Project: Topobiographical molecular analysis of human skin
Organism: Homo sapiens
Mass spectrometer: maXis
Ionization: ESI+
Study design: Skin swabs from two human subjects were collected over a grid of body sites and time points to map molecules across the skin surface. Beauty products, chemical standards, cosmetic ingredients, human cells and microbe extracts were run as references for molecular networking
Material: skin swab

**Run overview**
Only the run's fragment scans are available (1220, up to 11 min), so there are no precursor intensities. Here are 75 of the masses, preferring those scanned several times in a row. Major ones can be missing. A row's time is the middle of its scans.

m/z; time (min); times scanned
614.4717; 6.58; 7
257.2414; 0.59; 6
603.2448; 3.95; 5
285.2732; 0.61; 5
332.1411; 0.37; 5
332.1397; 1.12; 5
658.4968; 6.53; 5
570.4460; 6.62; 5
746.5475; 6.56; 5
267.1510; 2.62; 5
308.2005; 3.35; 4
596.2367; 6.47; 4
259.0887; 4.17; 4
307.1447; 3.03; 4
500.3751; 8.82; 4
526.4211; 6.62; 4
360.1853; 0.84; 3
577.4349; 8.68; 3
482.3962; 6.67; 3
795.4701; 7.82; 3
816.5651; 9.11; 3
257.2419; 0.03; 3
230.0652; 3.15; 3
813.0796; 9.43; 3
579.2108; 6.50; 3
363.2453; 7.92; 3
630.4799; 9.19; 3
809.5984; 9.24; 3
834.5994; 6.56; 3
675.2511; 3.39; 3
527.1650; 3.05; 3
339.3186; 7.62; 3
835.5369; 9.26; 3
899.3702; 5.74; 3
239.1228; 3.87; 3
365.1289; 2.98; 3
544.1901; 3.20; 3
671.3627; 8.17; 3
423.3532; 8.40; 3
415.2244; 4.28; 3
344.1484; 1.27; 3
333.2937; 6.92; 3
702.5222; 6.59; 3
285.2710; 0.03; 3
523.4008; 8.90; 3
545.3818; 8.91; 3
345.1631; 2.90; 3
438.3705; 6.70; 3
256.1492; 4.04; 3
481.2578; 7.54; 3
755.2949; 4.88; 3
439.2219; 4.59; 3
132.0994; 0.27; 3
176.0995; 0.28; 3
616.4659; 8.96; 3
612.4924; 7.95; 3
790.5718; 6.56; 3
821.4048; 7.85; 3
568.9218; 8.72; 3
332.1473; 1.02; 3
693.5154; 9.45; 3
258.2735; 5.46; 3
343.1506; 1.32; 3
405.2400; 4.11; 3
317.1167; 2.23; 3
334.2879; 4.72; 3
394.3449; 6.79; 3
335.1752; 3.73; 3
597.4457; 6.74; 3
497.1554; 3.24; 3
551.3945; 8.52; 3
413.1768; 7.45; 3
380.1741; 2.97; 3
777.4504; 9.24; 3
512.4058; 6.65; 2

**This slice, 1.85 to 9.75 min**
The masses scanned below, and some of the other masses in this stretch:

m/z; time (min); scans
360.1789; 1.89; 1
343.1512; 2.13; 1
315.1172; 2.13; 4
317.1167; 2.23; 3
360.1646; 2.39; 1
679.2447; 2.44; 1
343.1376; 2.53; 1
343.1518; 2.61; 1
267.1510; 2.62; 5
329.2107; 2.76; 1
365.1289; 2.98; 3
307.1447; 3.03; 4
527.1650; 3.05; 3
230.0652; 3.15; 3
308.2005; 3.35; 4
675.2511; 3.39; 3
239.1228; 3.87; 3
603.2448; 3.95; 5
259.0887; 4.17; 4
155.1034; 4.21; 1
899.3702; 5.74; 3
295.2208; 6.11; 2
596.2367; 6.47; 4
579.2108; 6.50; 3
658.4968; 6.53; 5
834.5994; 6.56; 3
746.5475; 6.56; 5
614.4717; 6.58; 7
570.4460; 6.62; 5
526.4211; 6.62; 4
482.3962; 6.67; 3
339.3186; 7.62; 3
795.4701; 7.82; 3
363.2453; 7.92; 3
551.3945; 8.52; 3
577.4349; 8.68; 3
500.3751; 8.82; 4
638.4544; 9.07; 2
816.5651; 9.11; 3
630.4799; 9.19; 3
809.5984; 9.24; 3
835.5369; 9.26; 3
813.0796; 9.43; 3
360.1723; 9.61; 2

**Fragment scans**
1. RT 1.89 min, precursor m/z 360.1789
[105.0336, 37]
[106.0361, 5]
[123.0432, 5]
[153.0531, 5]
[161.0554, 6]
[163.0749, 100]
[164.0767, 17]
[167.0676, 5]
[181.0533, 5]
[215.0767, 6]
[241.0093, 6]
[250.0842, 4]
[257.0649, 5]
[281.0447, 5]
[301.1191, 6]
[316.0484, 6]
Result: [M+NH4]+ of C20H22O5; probably Di(propylene glycol) dibenzoate, CC(COCC(C)OC(=O)c1ccccc1)OC(=O)c1ccccc1 or a near isomer. Confidence 0.80. Likely class: Benzene and substituted derivatives.
Peak assignments: m/z 167.0676 C9H11O3+; m/z 163.0749 C10H11O2+; m/z 153.0531 C8H9O3+; m/z 123.0432 C7H7O2+; m/z 105.0336 C7H5O+
Structure candidates for C20H22O5 [M+NH4]+, most likely first: Di(propylene glycol) dibenzoate, CC(COCC(C)OC(=O)c1ccccc1)OC(=O)c1ccccc1 0.30; 2-(2-benzoyloxypropoxy)propyl benzoate, CC(COC(=O)c1ccccc1)OCC(C)OC(=O)c1ccccc1 0.14; 2-(1-benzoyloxypropan-2-yloxy)propyl benzoate, CC(COC(=O)c1ccccc1)OC(C)COC(=O)c1ccccc1 0.06; 3-(3-benzoyloxypropoxy)propyl benzoate, O=C(OCCCOCCCOC(=O)c1ccccc1)c1ccccc1 0.04; something else 0.46

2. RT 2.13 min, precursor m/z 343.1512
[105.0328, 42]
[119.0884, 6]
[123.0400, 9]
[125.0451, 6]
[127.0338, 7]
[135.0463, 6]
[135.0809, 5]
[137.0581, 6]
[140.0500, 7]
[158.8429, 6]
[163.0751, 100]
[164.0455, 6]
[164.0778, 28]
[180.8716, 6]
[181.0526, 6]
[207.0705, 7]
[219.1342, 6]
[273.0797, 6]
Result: Tentatively Di(propylene glycol) dibenzoate, CC(COCC(C)OC(=O)c1ccccc1)OC(=O)c1ccccc1 (C20H22O5, [M+H]+). Confidence 0.59.
Peak assignments: m/z 219.1342 C14H19O2+; m/z 163.0751 C10H11O2+; m/z 137.0581 C8H9O2+; m/z 135.0809 C9H11O+; m/z 125.0451 C3H9O5+; m/z 105.0328 C7H5O+
Structure candidates for C20H22O5 [M+H]+, most likely first: Di(propylene glycol) dibenzoate, CC(COCC(C)OC(=O)c1ccccc1)OC(=O)c1ccccc1 0.59; 2-(2-benzoyloxypropoxy)propyl benzoate, CC(COC(=O)c1ccccc1)OCC(C)OC(=O)c1ccccc1 0.08; 3-(3-benzoyloxypropoxy)propyl benzoate, O=C(OCCCOCCCOC(=O)c1ccccc1)c1ccccc1 0.06; something else 0.27

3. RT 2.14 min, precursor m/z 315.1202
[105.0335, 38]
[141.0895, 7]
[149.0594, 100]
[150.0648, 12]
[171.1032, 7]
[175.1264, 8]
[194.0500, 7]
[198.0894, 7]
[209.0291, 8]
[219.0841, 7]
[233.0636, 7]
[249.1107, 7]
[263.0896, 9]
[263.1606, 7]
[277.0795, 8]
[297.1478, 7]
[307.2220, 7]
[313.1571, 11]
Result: Likely Diethylene glycol dibenzoate, O=C(OCCOCCOC(=O)c1ccccc1)c1ccccc1 (C18H18O5, [M+H]+). Confidence 0.80.
Peak assignments: m/z 263.0896 C14H15O5+ (C4H4 lost); m/z 249.1107 C14H17O4+ (C4H2O lost); m/z 149.0594 C9H9O2+ (*CCOC(=O)c1ccccc1); m/z 141.0895 C8H13O2+; m/z 105.0335 C7H5O+ benzoyl
Structure candidates for C18H18O5 [M+H]+, most likely first: Diethylene glycol dibenzoate, O=C(OCCOCCOC(=O)c1ccccc1)c1ccccc1 0.80; something else 0.20

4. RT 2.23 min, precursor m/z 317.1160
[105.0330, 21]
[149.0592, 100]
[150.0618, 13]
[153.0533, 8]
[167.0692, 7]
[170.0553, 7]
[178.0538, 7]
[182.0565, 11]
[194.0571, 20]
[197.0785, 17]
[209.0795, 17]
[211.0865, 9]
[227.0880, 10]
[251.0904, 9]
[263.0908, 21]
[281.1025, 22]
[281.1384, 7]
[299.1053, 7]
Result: Best ion formula, uncertain: C15H22ClO5+. This spectrum alone may not be enough to confirm it. Confidence 0.56.
Peak assignments: m/z 299.1053 C15H20ClO4+ (H2O lost); m/z 281.1384 C15H21O5+ (HCl lost); m/z 227.0880 C11H15O5+ (C4H7Cl lost); m/z 211.0865 C12H16ClO+; m/z 209.0795 C11H13O4+; m/z 197.0785 C10H13O4+; m/z 167.0692 C9H11O3+; m/z 153.0533 C8H9O3+; m/z 149.0592 C9H9O2+; m/z 105.0330 C7H5O+

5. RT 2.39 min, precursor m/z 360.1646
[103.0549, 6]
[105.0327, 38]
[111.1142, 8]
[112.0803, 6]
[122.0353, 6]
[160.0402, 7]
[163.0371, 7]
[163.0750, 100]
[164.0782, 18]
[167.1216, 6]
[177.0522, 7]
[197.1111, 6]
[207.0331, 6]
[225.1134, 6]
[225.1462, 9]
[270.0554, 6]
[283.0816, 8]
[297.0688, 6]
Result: C16H26NO8+; most likely C16H22O8 as [M+NH4]+. No structure assigned. This scan alone may not settle the call. Confidence 0.79.
Peak assignments: m/z 283.0816 C13H15O7+; m/z 225.1462 C13H21O3+; m/z 177.0522 C10H9O3+; m/z 163.0750 C10H11O2+; m/z 163.0371 C9H7O3+; m/z 160.0402 C9H6NO2+; m/z 105.0327 C7H5O+; m/z 103.0549 C8H7+

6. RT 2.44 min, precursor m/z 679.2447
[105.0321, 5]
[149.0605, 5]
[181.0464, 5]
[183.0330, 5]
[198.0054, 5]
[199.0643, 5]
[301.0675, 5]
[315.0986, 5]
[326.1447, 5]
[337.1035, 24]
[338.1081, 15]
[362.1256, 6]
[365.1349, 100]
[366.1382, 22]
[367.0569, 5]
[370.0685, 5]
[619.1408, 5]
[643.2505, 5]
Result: Best ion formula, uncertain: C35H35N8O5S+. Confidence 0.57.
Peak assignments: m/z 105.0321 C7H5O+
Structure candidates for C35H34N8O5S [M+H]+, most likely first: [C-]#[N+]C(=Cc1cc2c(s1)-c1ccc(N(C)CCOC(=O)NCc3ccc(COc4nc(N)nc5nc[nH]c45)cc3)cc1C2(C)C)C(=O)OC 0.20; COC(=O)C(C#N)=Cc1cc2c(s1)-c1ccc(N(C)CCOC(=O)NCc3ccc(COc4nc(N)nc5nc[nH]c45)cc3)cc1C2(C)C 0.12; something else 0.68

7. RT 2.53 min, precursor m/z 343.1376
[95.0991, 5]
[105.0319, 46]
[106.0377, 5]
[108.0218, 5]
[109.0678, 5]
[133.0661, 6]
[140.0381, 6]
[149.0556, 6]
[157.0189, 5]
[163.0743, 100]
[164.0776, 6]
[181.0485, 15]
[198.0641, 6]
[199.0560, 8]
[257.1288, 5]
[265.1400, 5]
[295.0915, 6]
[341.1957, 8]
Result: Best ion formula, uncertain: C17H19N4O4+. This scan alone may not settle the call. Confidence 0.69.
Peak assignments: m/z 257.1288 C15H17N2O2+ (C2H2N2O2 lost); m/z 198.0641 C11H8N3O+; m/z 163.0743 C10H11O2+; m/z 149.0556 C4H9N2O4+; m/z 105.0319 C7H5O+

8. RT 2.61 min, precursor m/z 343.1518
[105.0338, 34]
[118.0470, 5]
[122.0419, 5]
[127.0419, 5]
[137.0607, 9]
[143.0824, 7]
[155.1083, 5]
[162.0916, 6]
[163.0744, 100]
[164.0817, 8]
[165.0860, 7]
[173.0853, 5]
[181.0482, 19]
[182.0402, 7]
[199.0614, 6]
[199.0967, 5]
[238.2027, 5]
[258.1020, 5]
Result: Tentatively Di(propylene glycol) dibenzoate, CC(COCC(C)OC(=O)c1ccccc1)OC(=O)c1ccccc1 (C20H22O5, [M+H]+). Confidence 0.54.
Peak assignments: m/z 199.0967 C10H15O4+; m/z 181.0482 C9H9O4+; m/z 163.0744 C10H11O2+; m/z 137.0607 C8H9O2+; m/z 105.0338 C7H5O+
Structure candidates for C20H22O5 [M+H]+, most likely first: Di(propylene glycol) dibenzoate, CC(COCC(C)OC(=O)c1ccccc1)OC(=O)c1ccccc1 0.54; 3-(3-benzoyloxypropoxy)propyl benzoate, O=C(OCCCOCCCOC(=O)c1ccccc1)c1ccccc1 0.07; 2-(2-benzoyloxypropoxy)propyl benzoate, CC(COC(=O)c1ccccc1)OCC(C)OC(=O)c1ccccc1 0.07; something else 0.32

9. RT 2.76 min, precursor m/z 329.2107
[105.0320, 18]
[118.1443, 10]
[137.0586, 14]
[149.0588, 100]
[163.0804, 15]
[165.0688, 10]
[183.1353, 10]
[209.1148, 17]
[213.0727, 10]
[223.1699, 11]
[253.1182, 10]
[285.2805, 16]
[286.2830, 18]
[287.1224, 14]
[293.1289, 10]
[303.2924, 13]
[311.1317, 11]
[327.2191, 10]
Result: Best ion formula, uncertain: C21H29O3+. Confidence 0.57.
Peak assignments: m/z 223.1699 C14H23O2+; m/z 209.1148 C12H17O3+; m/z 183.1353 C11H19O2+; m/z 165.0688 C13H9+; m/z 149.0588 C9H9O2+; m/z 137.0586 C8H9O2+; m/z 105.0320 C7H5O+

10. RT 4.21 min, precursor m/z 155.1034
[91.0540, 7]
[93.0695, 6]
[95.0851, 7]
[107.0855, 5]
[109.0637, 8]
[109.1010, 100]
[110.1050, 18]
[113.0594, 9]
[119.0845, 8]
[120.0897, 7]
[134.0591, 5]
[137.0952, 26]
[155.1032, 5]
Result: Best ion formula, uncertain: C7H16NaO2+. This scan alone may not settle the call.

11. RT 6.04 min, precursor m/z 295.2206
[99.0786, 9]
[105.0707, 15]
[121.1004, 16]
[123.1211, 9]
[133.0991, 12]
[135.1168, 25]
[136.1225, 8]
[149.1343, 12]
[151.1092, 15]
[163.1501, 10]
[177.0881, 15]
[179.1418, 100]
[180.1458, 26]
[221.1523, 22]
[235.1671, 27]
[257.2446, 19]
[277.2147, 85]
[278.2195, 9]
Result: Best ion formula, uncertain: C16H32NaO3+. This scan alone may not settle the call. Confidence 0.77.
Peak assignments: m/z 277.2147 C16H30NaO2+ (H2O lost); m/z 235.1671 C13H24NaO2+ (C3H8O lost); m/z 221.1523 C12H22NaO2+ (C4H10O lost); m/z 135.1168 C10H15+; m/z 121.1004 C9H13+; m/z 105.0707 C8H9+; m/z 99.0786 C6H11O+

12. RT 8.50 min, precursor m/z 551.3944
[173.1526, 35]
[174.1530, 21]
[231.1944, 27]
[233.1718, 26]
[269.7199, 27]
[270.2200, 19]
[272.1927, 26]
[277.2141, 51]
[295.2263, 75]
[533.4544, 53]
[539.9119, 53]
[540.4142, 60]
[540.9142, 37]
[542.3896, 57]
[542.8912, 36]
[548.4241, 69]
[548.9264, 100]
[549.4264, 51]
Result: Best ion formula, uncertain: C30H56NaO7+. Another ion of the same compound would help confirm this.

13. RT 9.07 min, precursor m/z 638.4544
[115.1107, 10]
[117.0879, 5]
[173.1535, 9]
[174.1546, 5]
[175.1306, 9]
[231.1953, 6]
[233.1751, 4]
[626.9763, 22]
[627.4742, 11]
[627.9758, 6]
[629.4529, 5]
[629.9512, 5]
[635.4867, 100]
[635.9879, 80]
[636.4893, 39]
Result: Best ion formula, uncertain: C34H65NNaO8+. Another ion of the same compound would help confirm this. Some main peaks are unassigned, so the spectrum may be mixed.

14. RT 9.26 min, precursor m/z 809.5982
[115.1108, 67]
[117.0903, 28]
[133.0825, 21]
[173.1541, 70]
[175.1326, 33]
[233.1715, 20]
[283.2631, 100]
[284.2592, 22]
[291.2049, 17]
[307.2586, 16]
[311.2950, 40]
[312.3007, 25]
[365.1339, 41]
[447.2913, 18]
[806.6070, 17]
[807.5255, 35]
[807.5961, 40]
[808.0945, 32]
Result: A weak lead: PS 36:0, C42H82NO10P, [M+NH4]+. This scan alone may not settle the call. Confidence 0.52.
Peak assignments: m/z 311.2950 C20H39O2+; m/z 284.2592 C17H34NO2+; m/z 283.2631 C18H35O2+; m/z 233.1715 C12H25O4+; m/z 175.1326 C9H19O3+; m/z 173.1541 C10H21O2+; m/z 117.0903 C6H13O2+; m/z 115.1108 C7H15O+

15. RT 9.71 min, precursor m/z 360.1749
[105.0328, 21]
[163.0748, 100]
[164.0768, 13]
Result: [M+NH4]+ of C20H22O5; probably Di(propylene glycol) dibenzoate, CC(COCC(C)OC(=O)c1ccccc1)OC(=O)c1ccccc1 or a near isomer. Confidence 0.83. Likely class: Benzene and substituted derivatives.
Peak assignments: m/z 163.0748 C10H11O2+; m/z 105.0328 C7H5O+
Structure candidates for C20H22O5 [M+NH4]+, most likely first: Di(propylene glycol) dibenzoate, CC(COCC(C)OC(=O)c1ccccc1)OC(=O)c1ccccc1 0.34; 2-(2-benzoyloxypropoxy)propyl benzoate, CC(COC(=O)c1ccccc1)OCC(C)OC(=O)c1ccccc1 0.14; 2-(1-benzoyloxypropan-2-yloxy)propyl benzoate, CC(COC(=O)c1ccccc1)OC(C)COC(=O)c1ccccc1 0.06; 3-(3-benzoyloxypropoxy)propyl benzoate, O=C(OCCCOCCCOC(=O)c1ccccc1)c1ccccc1 0.04; something else 0.42

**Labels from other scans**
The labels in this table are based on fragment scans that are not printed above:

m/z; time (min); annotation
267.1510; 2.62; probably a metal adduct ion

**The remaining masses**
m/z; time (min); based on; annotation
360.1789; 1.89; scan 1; likely Di(propylene glycol) dibenzoate or an isomer, C20H22O5 [M+NH4]+, usually a lab contaminant
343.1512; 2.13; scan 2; tentatively Di(propylene glycol) dibenzoate, C20H22O5 [M+H]+, usually a lab contaminant
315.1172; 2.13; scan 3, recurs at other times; likely Diethylene glycol dibenzoate, C18H18O5 [M+H]+, usually a lab contaminant (perhaps background, or a peak's tail)
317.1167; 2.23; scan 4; tentatively C15H22ClO5+
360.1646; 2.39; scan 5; probably C16H22O8 [M+NH4]+
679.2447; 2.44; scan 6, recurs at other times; tentatively C35H35N8O5S+ (perhaps background, or a peak's tail)
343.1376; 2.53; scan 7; tentatively C17H19N4O4+
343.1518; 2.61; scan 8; tentatively Di(propylene glycol) dibenzoate, C20H22O5 [M+H]+, usually a lab contaminant
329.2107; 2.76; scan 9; tentatively C21H29O3+
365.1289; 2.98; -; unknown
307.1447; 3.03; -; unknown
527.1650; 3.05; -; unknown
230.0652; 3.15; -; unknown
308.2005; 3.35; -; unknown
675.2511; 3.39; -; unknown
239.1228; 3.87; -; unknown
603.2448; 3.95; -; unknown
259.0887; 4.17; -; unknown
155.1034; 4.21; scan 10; tentatively C7H16NaO2+
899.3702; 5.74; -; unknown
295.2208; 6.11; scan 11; tentatively C16H32NaO3+
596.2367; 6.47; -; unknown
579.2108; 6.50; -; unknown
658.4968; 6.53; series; likely an ethoxylated polymer, in a series with steps of C2H4O
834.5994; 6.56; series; likely an ethoxylated polymer, in a series with steps of C2H4O
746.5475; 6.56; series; likely an ethoxylated polymer, in a series with steps of C2H4O
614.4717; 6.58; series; likely an ethoxylated polymer, in a series with steps of C2H4O
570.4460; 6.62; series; likely an ethoxylated polymer, in a series with steps of C2H4O
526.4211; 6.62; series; likely an ethoxylated polymer, in a series with steps of C2H4O
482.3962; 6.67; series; likely an ethoxylated polymer, in a series with steps of C2H4O
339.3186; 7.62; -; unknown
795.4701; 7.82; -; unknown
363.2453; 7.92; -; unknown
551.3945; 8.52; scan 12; tentatively C30H56NaO7+
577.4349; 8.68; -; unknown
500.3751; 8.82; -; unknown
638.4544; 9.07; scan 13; tentatively C34H65NNaO8+ (the spectrum may be mixed)
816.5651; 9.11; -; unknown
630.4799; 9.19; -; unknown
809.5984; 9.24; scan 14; tentatively PS 36:0, C42H82NO10P [M+NH4]+
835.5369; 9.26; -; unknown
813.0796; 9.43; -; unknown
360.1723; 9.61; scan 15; likely Di(propylene glycol) dibenzoate or an isomer, C20H22O5 [M+NH4]+, usually a lab contaminant